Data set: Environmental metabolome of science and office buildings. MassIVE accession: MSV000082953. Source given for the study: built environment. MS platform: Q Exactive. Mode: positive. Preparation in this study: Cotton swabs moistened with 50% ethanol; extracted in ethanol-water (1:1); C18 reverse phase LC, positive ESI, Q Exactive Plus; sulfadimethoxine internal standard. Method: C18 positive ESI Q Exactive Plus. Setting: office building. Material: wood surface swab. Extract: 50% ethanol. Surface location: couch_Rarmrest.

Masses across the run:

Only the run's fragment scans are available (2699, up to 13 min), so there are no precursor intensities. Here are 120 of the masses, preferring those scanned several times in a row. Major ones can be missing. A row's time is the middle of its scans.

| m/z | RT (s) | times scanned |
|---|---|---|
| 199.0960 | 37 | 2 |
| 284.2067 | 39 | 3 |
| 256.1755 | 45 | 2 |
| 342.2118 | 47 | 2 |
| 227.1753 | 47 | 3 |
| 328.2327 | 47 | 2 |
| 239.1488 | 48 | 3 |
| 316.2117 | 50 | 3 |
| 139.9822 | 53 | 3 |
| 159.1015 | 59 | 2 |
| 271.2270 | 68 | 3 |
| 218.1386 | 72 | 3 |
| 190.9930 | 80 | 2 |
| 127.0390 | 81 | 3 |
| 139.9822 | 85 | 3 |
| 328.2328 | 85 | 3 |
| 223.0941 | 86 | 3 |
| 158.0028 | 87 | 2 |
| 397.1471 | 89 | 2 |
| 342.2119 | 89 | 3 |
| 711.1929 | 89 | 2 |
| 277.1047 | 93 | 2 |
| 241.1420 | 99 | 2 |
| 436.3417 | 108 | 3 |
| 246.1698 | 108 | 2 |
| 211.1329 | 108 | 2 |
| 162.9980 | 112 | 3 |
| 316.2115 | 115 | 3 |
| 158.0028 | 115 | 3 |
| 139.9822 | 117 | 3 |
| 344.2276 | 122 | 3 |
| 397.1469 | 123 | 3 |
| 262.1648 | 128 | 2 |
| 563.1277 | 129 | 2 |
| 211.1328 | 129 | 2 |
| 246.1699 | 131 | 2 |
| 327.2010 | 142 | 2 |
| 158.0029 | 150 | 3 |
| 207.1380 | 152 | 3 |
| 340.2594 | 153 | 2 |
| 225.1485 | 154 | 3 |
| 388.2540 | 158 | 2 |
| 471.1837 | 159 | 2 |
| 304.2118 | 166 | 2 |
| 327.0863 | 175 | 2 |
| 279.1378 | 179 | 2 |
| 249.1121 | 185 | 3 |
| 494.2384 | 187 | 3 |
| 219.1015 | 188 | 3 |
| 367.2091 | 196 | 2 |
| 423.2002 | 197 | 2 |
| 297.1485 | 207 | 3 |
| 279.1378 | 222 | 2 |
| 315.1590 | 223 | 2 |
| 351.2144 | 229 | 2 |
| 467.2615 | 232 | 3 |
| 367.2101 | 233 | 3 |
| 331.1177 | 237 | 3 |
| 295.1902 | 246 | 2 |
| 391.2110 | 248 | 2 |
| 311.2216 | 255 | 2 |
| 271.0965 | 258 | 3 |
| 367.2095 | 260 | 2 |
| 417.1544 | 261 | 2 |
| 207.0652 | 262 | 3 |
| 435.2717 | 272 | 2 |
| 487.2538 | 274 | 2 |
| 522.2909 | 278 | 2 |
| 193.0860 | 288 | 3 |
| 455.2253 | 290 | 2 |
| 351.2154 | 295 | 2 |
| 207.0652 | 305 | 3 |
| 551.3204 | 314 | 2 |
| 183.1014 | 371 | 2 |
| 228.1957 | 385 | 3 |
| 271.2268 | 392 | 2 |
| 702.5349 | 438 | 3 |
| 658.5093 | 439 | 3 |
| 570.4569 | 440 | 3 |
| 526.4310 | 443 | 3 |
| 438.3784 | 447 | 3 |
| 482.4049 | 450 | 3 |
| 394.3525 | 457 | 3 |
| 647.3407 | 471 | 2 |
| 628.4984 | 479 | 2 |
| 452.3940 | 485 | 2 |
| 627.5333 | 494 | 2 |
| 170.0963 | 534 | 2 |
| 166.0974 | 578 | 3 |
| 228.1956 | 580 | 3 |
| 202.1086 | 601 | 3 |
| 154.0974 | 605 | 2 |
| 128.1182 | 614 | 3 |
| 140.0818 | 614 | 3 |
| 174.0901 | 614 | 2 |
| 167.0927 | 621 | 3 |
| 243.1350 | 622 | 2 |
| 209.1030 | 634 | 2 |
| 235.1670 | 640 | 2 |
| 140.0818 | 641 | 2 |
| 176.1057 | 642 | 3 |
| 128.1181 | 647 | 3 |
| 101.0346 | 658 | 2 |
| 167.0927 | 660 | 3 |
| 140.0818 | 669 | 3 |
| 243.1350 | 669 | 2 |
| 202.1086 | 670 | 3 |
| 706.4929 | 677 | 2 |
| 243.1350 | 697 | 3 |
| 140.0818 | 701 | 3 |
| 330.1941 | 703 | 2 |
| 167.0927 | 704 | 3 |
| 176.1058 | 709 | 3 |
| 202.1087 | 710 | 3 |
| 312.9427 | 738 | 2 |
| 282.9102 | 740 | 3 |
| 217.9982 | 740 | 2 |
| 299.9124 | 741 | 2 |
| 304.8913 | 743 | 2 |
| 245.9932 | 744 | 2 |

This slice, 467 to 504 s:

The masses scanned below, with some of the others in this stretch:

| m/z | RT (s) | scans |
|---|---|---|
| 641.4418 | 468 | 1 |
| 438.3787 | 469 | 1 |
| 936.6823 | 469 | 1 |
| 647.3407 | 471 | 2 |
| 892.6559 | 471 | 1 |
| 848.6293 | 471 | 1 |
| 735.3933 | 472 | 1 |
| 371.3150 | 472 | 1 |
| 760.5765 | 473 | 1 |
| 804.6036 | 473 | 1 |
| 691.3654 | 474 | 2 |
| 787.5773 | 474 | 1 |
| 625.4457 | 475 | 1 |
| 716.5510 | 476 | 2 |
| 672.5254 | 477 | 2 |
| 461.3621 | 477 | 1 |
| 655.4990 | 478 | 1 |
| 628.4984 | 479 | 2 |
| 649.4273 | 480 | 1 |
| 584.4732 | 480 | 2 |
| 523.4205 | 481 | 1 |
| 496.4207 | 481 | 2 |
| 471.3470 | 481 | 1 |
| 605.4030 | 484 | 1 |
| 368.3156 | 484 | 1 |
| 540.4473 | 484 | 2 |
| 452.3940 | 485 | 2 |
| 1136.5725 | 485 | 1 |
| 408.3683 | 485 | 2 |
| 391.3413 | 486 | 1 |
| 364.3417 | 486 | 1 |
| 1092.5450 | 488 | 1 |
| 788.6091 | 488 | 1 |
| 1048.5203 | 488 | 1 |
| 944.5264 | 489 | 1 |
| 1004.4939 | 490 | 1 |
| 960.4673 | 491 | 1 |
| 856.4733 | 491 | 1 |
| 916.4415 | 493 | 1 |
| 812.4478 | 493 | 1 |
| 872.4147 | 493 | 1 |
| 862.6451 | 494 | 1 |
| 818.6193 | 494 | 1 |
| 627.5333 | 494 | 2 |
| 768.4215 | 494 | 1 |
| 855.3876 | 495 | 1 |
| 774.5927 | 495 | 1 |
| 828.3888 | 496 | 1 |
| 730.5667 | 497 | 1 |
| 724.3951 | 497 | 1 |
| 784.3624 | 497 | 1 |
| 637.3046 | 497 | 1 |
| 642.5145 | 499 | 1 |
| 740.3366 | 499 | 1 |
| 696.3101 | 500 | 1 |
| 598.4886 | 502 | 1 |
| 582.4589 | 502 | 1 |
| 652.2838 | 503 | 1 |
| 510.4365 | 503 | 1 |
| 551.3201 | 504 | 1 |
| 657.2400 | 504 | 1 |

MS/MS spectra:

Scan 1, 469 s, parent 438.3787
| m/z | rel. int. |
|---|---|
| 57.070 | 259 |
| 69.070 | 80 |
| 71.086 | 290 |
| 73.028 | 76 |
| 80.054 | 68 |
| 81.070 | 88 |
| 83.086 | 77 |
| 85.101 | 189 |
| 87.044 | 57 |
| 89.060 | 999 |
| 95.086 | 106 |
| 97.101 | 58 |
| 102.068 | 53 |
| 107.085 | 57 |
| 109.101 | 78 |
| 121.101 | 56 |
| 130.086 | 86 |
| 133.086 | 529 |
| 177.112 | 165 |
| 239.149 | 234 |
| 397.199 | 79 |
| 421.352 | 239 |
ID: Likely formula C23H48O6 ([M+NH4]+, ion C23H52NO6+).
Peak formulas, by exact mass: 57.070: C4H9+; 69.070: C5H9+; 71.086: C5H11+; 73.028: C3H5O2+; 81.070: C6H9+; 83.086: C6H11+; 85.101: C6H13+; 87.044: C4H7O2+; 95.086: C7H11+; 97.101: C7H13+; 107.085: C8H11+; 109.101: C8H13+; 121.101: C9H13+; 239.149: C10H23O6+ loss of C13H29N; 421.352: C23H49O6+ loss of NH3

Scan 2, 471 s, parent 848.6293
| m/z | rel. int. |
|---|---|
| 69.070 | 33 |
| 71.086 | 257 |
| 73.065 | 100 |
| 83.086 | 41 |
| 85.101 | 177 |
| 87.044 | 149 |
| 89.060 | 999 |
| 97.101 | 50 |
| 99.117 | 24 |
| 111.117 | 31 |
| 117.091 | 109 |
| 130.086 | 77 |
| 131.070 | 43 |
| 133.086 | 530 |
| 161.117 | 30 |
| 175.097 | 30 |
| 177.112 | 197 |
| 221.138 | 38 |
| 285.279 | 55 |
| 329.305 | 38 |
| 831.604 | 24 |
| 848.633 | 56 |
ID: Likely formula C42H86O15 ([M+NH4]+, ion C42H90NO15+).
Peak formulas, by exact mass: 71.086: C5H11+; 73.065: C4H9O+; 83.086: C6H11+; 85.101: C6H13+; 87.044: C4H7O2+; 89.060: C4H9O2+; 97.101: C7H13+; 117.091: C6H13O2+; 131.070: C6H11O3+; 133.086: C6H13O3+; 177.112: C8H17O4+; 285.279: C18H37O2+; 848.633: C42H90NO15+ (precursor)

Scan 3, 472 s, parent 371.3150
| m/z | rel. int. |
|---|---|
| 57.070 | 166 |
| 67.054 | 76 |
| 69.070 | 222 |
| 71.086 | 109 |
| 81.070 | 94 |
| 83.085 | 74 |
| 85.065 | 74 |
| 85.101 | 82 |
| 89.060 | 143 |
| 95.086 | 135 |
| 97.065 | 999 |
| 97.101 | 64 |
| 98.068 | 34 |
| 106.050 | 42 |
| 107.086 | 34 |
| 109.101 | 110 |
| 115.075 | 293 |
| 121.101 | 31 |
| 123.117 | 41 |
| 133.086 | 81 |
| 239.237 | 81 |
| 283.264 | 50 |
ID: Likely formula C22H42O4 ([M+H]+, ion C22H43O4+).
Peak formulas, by exact mass: 57.070: C4H9+; 67.054: C5H7+; 69.070: C5H9+; 71.086: C5H11+; 81.070: C6H9+; 83.085: C6H11+; 85.065: C5H9O+; 85.101: C6H13+; 95.086: C7H11+; 97.065: C6H9O+; 97.101: C7H13+; 109.101: C8H13+; 115.075: C6H11O2+; 123.117: C9H15+; 239.237: C16H31O+ loss of C6H12O3; 283.264: C18H35O2+ loss of C4H8O2

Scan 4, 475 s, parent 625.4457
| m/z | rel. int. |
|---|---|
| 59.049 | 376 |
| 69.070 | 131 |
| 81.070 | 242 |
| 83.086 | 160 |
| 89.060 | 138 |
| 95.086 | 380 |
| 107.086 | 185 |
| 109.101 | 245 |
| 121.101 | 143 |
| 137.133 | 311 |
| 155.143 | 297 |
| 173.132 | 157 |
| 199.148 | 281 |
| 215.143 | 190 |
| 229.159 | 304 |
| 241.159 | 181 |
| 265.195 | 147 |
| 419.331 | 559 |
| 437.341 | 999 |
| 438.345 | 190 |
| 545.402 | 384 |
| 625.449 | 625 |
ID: Ion formula C39H61O6+; adduct and structure open.
Peak formulas, by exact mass: 59.049: C3H7O+; 69.070: C5H9+; 81.070: C6H9+; 83.086: C6H11+; 95.086: C7H11+; 107.086: C8H11+; 109.101: C8H13+; 121.101: C9H13+; 137.133: C10H17+; 155.143: C10H19O+; 173.132: C13H17+; 199.148: C15H19+; 215.143: C15H19O+; 229.159: C16H21O+; 241.159: C17H21O+; 265.195: C20H25+; 419.331: C30H43O+; 437.341: C30H45O2+ loss of C9H16O4; 625.449: C39H61O6+ (precursor)

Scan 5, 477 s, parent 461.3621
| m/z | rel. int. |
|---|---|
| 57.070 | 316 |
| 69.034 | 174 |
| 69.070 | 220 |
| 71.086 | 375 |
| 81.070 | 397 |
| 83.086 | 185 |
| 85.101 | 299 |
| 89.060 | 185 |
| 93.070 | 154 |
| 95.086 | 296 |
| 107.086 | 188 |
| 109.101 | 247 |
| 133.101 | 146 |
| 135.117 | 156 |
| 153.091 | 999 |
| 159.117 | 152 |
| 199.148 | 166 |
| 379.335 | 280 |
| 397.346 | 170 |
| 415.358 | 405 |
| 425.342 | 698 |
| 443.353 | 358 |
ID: Ion formula C29H49O4+; adduct and structure open.
Peak formulas, by exact mass: 57.070: C4H9+; 69.034: C4H5O+; 69.070: C5H9+; 71.086: C5H11+; 81.070: C6H9+; 83.086: C6H11+; 85.101: C6H13+; 93.070: C7H9+; 95.086: C7H11+; 107.086: C8H11+; 109.101: C8H13+; 133.101: C10H13+; 135.117: C10H15+; 153.091: C9H13O2+; 159.117: C12H15+; 199.148: C15H19+; 379.335: C28H43+; 397.346: C28H45O+ loss of CH2O2 + H2O; 415.358: C28H47O2+ loss of CH2O2; 425.342: C29H45O2+ loss of 2 H2O; 443.353: C29H47O3+ loss of H2O

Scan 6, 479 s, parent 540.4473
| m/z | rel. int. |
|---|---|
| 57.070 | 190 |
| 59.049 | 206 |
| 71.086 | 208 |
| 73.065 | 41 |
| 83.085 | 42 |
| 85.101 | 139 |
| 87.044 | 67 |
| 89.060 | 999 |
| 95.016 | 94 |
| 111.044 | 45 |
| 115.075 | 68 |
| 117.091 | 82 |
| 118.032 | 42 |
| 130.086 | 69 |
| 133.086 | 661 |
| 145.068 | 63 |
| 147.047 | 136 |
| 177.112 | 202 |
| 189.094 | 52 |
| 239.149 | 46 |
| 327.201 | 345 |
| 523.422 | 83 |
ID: [M+NH4]+ of C28H58O8; a weak lead is CCCCCCCCCCCCCCOCCOCCOCCOCCOCCOCCOCCO or something close to it.
Peak formulas, by exact mass: 57.070: C4H9+; 59.049: C3H7O+; 71.086: C5H11+; 73.065: C4H9O+; 83.085: C6H11+; 85.101: C6H13+; 87.044: C4H7O2+; 111.044: C6H7O2+; 115.075: C6H11O2+; 117.091: C6H13O2+; 239.149: C10H23O6+; 327.201: C14H31O8+; 523.422: C28H59O8+ loss of NH3

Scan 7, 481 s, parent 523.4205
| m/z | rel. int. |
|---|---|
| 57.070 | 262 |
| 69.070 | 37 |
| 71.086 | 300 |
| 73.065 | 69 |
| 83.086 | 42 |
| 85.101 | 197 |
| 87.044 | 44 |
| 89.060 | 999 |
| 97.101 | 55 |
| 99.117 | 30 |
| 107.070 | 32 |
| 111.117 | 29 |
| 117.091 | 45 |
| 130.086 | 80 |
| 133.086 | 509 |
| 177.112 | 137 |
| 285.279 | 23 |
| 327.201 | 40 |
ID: Appears at about the same time as scan 6, and the two masses fit one molecule, C28H58O8, as [M+NH4]+ there and [M+H]+ here. The ion is then C28H59O8+.
Peak formulas, by exact mass: 57.070: C4H9+; 71.086: C5H11+; 73.065: C4H9O+; 83.086: C6H11+; 85.101: C6H13+; 87.044: C4H7O2+; 97.101: C7H13+; 117.091: C6H13O2+
Possible structures for C28H58O8 [M+H]+ (probability): 0.48 CCCCCCCCCCCCCCOCCOCCOCCOCCOCCOCCOCCO; 0.03 CCCCCCCCCCCC(C)COCCOCCOCCOCCOCCOCCOCCO (in silico); 0.49 other

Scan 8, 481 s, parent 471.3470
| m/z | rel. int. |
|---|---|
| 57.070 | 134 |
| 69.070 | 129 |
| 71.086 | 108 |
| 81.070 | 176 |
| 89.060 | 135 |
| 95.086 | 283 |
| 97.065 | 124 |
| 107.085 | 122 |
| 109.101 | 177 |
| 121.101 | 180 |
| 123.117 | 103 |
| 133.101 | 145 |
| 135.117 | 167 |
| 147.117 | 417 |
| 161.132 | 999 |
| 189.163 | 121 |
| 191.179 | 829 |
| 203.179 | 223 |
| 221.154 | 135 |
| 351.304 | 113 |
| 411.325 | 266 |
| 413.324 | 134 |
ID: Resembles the [M+H]+ spectrum of Ursolic acid 3-acetate (CC(=O)OC1CCC2(C)C(CCC3(C)C2CC=C2C4C(C)C(C)CCC4(C(=O)O)CCC23C)C1(C)C, m/z 499.3782); the precursor differs by -C2H4. Formula C30H46O4, [M+H]+. Treat the relationship as a lead only.
Peak formulas, by exact mass: 69.070: C5H9+; 81.070: C6H9+; 95.086: C7H11+; 107.085: C8H11+; 109.101: C8H13+; 121.101: C9H13+; 123.117: C9H15+; 133.101: C10H13+; 135.117: C10H15+; 147.117: C11H15+; 161.132: C12H17+; 189.163: C14H21+; 191.179: C14H23+; 203.179: C15H23+; 221.154: C14H21O2+; 411.325: C28H43O2+ loss of C2H4O2

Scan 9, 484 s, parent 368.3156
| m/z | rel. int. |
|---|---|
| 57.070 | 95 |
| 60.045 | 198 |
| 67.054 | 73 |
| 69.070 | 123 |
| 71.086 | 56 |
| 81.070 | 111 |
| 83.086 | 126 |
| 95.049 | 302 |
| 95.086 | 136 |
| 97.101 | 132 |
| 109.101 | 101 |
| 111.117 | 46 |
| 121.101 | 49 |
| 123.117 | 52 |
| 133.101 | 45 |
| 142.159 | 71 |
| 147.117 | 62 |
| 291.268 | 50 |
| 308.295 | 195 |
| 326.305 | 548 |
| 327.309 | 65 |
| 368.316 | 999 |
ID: Ion formula probably C22H42NO3+.
Peak formulas, by exact mass: 57.070: C4H9+; 60.045: C2H6NO+; 67.054: C5H7+; 69.070: C5H9+; 71.086: C5H11+; 81.070: C6H9+; 83.086: C6H11+; 95.049: C6H7O+; 95.086: C7H11+; 97.101: C7H13+; 109.101: C8H13+; 111.117: C8H15+; 121.101: C9H13+; 123.117: C9H15+; 133.101: C10H13+; 142.159: C9H20N+; 147.117: C11H15+; 291.268: C20H35O+ loss of C2H7NO2; 308.295: C20H38NO+ loss of C2H4O2; 326.305: C20H40NO2+ loss of C2H2O; 368.316: C22H42NO3+ (precursor)

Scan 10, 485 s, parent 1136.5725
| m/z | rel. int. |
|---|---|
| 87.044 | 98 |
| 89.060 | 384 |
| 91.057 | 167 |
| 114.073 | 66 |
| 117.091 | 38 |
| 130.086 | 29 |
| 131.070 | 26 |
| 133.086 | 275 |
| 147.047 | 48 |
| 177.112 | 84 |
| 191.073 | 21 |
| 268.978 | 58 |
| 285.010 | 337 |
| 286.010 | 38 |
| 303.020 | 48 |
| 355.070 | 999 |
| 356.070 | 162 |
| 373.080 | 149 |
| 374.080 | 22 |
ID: Low-mass fragments fit 133.086 C6H13O3+, 89.060 C4H9O2+, 87.044 C4H7O2+.

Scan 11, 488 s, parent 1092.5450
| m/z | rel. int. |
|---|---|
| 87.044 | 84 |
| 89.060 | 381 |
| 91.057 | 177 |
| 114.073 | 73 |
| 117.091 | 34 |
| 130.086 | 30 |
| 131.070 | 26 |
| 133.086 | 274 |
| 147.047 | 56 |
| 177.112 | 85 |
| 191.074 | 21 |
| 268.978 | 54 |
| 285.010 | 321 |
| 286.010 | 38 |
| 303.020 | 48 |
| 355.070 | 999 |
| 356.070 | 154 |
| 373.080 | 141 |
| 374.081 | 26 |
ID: Likely siloxane background ion.

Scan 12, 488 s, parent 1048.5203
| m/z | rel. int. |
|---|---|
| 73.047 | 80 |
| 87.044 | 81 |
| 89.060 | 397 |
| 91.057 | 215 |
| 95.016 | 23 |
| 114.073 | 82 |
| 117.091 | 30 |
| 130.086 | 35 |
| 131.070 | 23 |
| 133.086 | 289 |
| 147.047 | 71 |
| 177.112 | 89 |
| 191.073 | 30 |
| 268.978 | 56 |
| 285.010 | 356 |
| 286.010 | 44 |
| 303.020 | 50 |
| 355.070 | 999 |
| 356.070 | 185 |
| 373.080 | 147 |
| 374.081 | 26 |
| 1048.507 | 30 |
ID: Likely siloxane background ion.

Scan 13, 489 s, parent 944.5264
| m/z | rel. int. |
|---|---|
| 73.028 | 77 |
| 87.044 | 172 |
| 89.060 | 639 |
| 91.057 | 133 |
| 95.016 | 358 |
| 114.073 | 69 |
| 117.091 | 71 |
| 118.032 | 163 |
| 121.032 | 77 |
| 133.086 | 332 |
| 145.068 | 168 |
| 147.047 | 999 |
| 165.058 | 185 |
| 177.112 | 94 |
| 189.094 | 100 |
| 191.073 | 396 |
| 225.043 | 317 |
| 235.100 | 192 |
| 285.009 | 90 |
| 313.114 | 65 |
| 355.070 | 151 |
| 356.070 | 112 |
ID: Low-mass fragments fit 133.086 C6H13O3+, 117.091 C6H13O2+, 89.060 C4H9O2+, 87.044 C4H7O2+, 73.028 C3H5O2+.

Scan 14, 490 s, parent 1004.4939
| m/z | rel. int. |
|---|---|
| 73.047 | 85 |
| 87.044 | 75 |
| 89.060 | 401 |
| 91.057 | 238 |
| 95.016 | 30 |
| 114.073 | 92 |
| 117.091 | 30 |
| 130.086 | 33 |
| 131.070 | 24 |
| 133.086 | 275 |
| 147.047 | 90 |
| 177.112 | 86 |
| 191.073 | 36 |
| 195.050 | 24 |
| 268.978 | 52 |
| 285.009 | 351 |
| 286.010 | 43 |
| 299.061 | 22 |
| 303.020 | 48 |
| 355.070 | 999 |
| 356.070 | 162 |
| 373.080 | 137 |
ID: Low-mass fragments fit 133.086 C6H13O3+, 89.060 C4H9O2+, 87.044 C4H7O2+.

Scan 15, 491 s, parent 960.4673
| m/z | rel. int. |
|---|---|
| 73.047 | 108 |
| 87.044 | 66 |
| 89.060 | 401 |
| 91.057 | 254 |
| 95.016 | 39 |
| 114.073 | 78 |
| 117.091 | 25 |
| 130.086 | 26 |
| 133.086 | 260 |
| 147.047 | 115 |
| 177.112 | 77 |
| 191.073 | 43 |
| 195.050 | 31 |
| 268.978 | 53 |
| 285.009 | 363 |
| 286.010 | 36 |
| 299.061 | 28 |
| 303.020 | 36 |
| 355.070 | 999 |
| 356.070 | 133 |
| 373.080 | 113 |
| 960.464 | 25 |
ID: Low-mass fragments fit 133.086 C6H13O3+, 89.060 C4H9O2+, 87.044 C4H7O2+.

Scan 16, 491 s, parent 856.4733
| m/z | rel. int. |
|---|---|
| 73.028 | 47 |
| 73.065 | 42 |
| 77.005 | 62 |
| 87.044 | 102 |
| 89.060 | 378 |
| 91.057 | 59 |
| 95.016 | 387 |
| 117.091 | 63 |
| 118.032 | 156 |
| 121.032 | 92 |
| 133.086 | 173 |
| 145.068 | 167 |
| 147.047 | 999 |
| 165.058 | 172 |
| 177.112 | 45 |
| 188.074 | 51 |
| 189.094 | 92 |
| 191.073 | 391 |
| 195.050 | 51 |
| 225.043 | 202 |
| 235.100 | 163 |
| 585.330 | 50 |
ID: Low-mass fragments fit 133.086 C6H13O3+, 117.091 C6H13O2+, 89.060 C4H9O2+, 87.044 C4H7O2+.

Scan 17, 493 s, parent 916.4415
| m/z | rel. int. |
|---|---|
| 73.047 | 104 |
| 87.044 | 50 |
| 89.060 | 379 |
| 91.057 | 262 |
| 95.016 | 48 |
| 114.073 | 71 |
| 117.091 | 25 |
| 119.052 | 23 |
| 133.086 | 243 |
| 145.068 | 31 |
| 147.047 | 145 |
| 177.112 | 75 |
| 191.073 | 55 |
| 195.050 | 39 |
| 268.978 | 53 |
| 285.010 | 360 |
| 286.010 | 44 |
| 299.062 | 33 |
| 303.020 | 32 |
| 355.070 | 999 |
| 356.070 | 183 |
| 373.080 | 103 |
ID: Low-mass fragments fit 133.086 C6H13O3+, 89.060 C4H9O2+, 87.044 C4H7O2+.

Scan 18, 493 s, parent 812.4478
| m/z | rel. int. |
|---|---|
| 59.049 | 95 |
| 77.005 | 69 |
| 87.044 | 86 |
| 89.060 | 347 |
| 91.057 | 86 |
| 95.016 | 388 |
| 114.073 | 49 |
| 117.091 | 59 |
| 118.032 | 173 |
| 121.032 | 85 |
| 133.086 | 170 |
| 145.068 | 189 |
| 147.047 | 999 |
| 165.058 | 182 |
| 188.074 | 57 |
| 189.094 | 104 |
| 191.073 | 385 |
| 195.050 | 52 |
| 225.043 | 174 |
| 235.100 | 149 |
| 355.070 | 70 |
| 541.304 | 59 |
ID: Low-mass fragments fit 133.086 C6H13O3+, 117.091 C6H13O2+, 89.060 C4H9O2+, 87.044 C4H7O2+, 59.049 C3H7O+.

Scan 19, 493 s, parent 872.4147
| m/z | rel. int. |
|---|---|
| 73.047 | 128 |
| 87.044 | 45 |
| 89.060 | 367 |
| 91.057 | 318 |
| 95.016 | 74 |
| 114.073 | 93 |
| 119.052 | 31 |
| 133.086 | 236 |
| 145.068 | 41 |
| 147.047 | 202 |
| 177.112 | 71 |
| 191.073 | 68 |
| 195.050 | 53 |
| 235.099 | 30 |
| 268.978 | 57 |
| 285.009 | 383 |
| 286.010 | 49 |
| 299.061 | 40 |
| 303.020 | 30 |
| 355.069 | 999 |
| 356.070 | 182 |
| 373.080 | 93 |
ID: Low-mass fragments fit 133.086 C6H13O3+, 89.060 C4H9O2+.

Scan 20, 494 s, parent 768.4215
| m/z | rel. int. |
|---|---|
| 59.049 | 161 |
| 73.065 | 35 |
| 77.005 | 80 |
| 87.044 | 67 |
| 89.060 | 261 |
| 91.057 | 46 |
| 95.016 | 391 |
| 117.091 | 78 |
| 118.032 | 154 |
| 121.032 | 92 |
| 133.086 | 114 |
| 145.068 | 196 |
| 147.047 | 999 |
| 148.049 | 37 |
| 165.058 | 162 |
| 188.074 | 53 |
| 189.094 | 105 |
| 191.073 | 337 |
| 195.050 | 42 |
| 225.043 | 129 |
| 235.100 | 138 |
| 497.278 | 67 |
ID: Low-mass fragments fit 133.086 C6H13O3+, 117.091 C6H13O2+, 89.060 C4H9O2+, 87.044 C4H7O2+, 59.049 C3H7O+.

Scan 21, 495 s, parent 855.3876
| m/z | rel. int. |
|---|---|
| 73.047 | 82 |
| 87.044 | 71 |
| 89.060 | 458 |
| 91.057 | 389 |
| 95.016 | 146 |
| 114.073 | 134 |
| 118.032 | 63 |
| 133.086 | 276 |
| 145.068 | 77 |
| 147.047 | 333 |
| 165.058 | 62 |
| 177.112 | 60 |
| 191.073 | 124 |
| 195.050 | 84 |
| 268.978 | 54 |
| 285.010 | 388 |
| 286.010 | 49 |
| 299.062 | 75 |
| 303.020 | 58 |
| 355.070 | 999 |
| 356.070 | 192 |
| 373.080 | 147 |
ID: Low-mass fragments fit 133.086 C6H13O3+, 89.060 C4H9O2+, 87.044 C4H7O2+.

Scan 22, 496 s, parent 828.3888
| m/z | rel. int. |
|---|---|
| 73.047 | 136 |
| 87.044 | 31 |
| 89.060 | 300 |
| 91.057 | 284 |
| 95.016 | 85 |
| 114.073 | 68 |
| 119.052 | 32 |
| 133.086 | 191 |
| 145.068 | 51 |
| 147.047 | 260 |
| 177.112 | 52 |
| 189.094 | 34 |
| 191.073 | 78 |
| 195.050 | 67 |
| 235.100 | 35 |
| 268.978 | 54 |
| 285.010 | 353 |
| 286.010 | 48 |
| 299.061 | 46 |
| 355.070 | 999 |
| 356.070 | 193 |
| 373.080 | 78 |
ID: Low-mass fragments fit 133.086 C6H13O3+, 89.060 C4H9O2+.

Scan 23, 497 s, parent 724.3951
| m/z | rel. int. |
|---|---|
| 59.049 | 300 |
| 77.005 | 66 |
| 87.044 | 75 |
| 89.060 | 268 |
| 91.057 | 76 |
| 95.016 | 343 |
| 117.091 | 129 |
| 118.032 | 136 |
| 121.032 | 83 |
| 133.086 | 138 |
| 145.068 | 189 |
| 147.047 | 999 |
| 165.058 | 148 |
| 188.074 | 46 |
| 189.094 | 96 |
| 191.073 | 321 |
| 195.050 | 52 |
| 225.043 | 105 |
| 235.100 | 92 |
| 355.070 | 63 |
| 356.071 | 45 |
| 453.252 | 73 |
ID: Low-mass fragments fit 133.086 C6H13O3+, 117.091 C6H13O2+, 89.060 C4H9O2+, 87.044 C4H7O2+, 59.049 C3H7O+. Candidate ion formulas, none certain: C34H62NO13S+ 0.10.

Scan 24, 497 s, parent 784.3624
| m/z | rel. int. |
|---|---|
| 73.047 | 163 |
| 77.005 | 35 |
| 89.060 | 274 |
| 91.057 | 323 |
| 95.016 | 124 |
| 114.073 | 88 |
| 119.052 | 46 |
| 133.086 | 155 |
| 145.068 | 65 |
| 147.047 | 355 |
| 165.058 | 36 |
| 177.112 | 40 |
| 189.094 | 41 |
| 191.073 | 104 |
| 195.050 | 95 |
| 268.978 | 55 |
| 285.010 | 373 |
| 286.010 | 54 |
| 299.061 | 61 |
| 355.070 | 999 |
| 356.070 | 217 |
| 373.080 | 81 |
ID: Low-mass fragments fit 133.086 C6H13O3+, 89.060 C4H9O2+.

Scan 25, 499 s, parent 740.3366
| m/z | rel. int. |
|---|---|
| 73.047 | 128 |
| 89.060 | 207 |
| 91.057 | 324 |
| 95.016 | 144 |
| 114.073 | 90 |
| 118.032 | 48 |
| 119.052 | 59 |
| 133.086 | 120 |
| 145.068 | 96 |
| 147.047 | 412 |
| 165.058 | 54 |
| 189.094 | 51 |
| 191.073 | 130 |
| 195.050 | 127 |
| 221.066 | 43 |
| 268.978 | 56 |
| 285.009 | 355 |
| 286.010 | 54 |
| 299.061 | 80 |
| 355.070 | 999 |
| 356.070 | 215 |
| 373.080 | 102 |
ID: Low-mass fragments fit 133.086 C6H13O3+, 89.060 C4H9O2+.

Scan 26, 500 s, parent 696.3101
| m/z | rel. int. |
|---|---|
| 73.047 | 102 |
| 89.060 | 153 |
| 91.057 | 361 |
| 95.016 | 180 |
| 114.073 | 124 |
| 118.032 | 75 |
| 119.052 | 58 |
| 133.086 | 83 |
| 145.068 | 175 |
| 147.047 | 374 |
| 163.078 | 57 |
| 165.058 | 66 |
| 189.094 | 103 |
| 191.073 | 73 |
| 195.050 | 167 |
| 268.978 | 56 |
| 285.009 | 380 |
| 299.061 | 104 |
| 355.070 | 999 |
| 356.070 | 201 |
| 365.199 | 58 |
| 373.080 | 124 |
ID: Low-mass fragments fit 133.086 C6H13O3+, 89.060 C4H9O2+.

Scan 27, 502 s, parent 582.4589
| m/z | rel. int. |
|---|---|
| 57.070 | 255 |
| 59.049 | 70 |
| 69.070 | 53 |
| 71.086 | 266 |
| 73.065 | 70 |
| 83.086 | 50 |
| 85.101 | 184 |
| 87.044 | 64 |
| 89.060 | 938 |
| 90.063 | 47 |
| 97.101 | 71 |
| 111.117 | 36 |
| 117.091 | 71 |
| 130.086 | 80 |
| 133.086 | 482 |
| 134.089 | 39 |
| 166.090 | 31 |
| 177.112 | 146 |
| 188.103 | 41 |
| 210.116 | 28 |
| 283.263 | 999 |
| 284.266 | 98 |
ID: Ion formula C30H64NO9+; adduct and structure open.
Peak formulas, by exact mass: 57.070: C4H9+; 59.049: C3H7O+; 69.070: C5H9+; 71.086: C5H11+; 73.065: C4H9O+; 83.086: C6H11+; 85.101: C6H13+; 87.044: C4H7O2+; 89.060: C4H9O2+; 97.101: C7H13+; 117.091: C6H13O2+; 133.086: C6H13O3+; 177.112: C8H17O4+; 283.263: C18H35O2+

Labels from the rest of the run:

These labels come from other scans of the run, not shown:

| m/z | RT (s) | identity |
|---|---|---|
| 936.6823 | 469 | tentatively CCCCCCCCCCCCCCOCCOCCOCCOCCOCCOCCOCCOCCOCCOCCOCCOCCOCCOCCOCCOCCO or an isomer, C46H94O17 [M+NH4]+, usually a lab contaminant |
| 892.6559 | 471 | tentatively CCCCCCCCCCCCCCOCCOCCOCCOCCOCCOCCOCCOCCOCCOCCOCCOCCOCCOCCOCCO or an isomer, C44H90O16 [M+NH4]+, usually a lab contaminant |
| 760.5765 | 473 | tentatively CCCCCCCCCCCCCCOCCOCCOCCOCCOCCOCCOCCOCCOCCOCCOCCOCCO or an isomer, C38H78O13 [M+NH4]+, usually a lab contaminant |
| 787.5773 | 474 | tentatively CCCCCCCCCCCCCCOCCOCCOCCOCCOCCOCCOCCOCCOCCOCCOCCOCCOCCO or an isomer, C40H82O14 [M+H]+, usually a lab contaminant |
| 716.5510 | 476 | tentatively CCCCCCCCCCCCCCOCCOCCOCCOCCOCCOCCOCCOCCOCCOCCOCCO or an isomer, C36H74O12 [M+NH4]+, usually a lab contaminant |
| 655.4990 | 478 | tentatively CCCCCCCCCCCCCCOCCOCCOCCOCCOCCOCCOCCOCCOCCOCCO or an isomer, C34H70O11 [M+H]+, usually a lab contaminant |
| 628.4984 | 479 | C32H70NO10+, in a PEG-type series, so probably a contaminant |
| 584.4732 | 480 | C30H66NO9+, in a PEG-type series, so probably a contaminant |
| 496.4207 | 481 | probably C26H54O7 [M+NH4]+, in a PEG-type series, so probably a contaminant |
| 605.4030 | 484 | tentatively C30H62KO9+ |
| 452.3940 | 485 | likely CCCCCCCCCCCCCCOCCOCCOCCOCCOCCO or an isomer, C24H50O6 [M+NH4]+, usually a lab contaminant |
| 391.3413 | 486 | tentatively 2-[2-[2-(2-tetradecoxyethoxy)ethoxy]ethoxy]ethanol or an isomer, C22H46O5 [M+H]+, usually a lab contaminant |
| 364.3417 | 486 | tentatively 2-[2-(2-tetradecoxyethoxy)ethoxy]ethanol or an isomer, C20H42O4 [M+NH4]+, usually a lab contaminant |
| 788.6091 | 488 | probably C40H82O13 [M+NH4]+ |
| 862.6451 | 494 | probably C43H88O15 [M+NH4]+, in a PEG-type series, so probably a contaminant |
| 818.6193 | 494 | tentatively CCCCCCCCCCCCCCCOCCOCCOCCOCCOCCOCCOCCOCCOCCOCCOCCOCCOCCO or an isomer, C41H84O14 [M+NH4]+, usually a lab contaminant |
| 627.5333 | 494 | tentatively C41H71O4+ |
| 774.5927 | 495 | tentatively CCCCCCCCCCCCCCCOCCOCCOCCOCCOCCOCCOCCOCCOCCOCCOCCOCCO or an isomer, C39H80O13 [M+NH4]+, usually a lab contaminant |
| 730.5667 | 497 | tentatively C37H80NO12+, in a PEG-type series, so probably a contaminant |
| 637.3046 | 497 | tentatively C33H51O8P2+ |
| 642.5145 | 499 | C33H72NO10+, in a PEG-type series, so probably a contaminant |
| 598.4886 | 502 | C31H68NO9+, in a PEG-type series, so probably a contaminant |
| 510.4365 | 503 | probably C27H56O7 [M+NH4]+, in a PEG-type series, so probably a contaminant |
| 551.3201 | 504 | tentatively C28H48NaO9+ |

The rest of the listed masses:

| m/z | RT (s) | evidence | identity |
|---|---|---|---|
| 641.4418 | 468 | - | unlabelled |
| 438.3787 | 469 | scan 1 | probably C23H48O6 [M+NH4]+, in a PEG-type series, so probably a contaminant |
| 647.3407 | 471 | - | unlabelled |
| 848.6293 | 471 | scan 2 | probably C42H86O15 [M+NH4]+, in a PEG-type series, so probably a contaminant |
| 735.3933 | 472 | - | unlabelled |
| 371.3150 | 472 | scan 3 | probably C22H42O4 [M+H]+ |
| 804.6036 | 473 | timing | probably [M+NH4]+ of the molecule that gives 787.5773 (C40H82O14), usually a lab contaminant |
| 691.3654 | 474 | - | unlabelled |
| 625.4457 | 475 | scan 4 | C39H61O6+ |
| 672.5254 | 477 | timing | probably [M+NH4]+ of the molecule that gives 655.4990 (C34H70O11), usually a lab contaminant |
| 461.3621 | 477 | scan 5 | C29H49O4+ |
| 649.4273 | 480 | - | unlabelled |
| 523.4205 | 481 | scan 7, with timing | probably [M+H]+ of the molecule that gives 540.4473 (tentatively CCCCCCCCCCCCCCOCCOCCOCCOCCOCCOCCOCCO or an isomer), usually a lab contaminant |
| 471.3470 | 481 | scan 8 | probably C30H46O4 [M+H]+ |
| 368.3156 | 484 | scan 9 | tentatively C22H42NO3+ |
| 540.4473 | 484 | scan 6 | tentatively CCCCCCCCCCCCCCOCCOCCOCCOCCOCCOCCOCCO or an isomer, C28H58O8 [M+NH4]+, usually a lab contaminant |
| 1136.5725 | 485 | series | likely a PEG-type polymer or detergent, in a series 44.026 Da apart in neutral mass |
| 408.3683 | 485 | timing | probably [M+NH4]+ of the molecule that gives 391.3413 (C22H46O5), usually a lab contaminant |
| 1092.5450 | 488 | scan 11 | probably a siloxane background ion, in a PEG-type series, so probably a contaminant |
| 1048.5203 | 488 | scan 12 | probably a siloxane background ion, in a PEG-type series, so probably a contaminant |
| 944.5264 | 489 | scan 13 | unlabelled |
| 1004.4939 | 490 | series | likely a PEG-type polymer or detergent, in a series 44.026 Da apart in neutral mass |
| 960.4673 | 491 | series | likely a PEG-type polymer or detergent, in a series 44.026 Da apart in neutral mass |
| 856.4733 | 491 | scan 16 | unlabelled |
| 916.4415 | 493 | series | likely a PEG-type polymer or detergent, in a series 44.026 Da apart in neutral mass |
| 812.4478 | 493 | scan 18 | unlabelled |
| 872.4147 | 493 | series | likely a PEG-type polymer or detergent, in a series 44.026 Da apart in neutral mass |
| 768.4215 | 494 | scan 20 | unlabelled |
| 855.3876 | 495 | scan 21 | unlabelled |
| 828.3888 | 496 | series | likely a PEG-type polymer or detergent, in a series 44.026 Da apart in neutral mass |
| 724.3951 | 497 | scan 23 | unlabelled |
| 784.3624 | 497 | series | likely a PEG-type polymer or detergent, in a series 44.026 Da apart in neutral mass |
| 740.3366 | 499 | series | likely a PEG-type polymer or detergent, in a series 44.026 Da apart in neutral mass |
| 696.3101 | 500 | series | likely a PEG-type polymer or detergent, in a series 44.026 Da apart in neutral mass |
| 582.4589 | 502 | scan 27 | C30H64NO9+ |
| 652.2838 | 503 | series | likely a PEG-type polymer or detergent, in a series 44.026 Da apart in neutral mass |
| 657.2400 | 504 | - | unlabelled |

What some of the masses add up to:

- At 474 s, 2 masses probably come from one molecule, tentatively CCCCCCCCCCCCCCOCCOCCOCCOCCOCCOCCOCCOCCOCCOCCOCCOCCOCCO or an isomer (C40H82O14), usually a lab contaminant: 787.5773 [M+H]+ and 804.6036 [M+NH4]+.
- At 478 s, 2 masses probably come from one molecule, tentatively CCCCCCCCCCCCCCOCCOCCOCCOCCOCCOCCOCCOCCOCCOCCO or an isomer (C34H70O11), usually a lab contaminant: 655.4990 [M+H]+ and 672.5254 [M+NH4]+.
- At 484 s, 2 masses probably come from one molecule, tentatively CCCCCCCCCCCCCCOCCOCCOCCOCCOCCOCCOCCO or an isomer (C28H58O8), usually a lab contaminant: 540.4473 [M+NH4]+ and 523.4205 [M+H]+.
- At 486 s, 2 masses probably come from one molecule, tentatively 2-[2-[2-(2-tetradecoxyethoxy)ethoxy]ethoxy]ethanol or an isomer (C22H46O5), usually a lab contaminant: 391.3413 [M+H]+ and 408.3683 [M+NH4]+.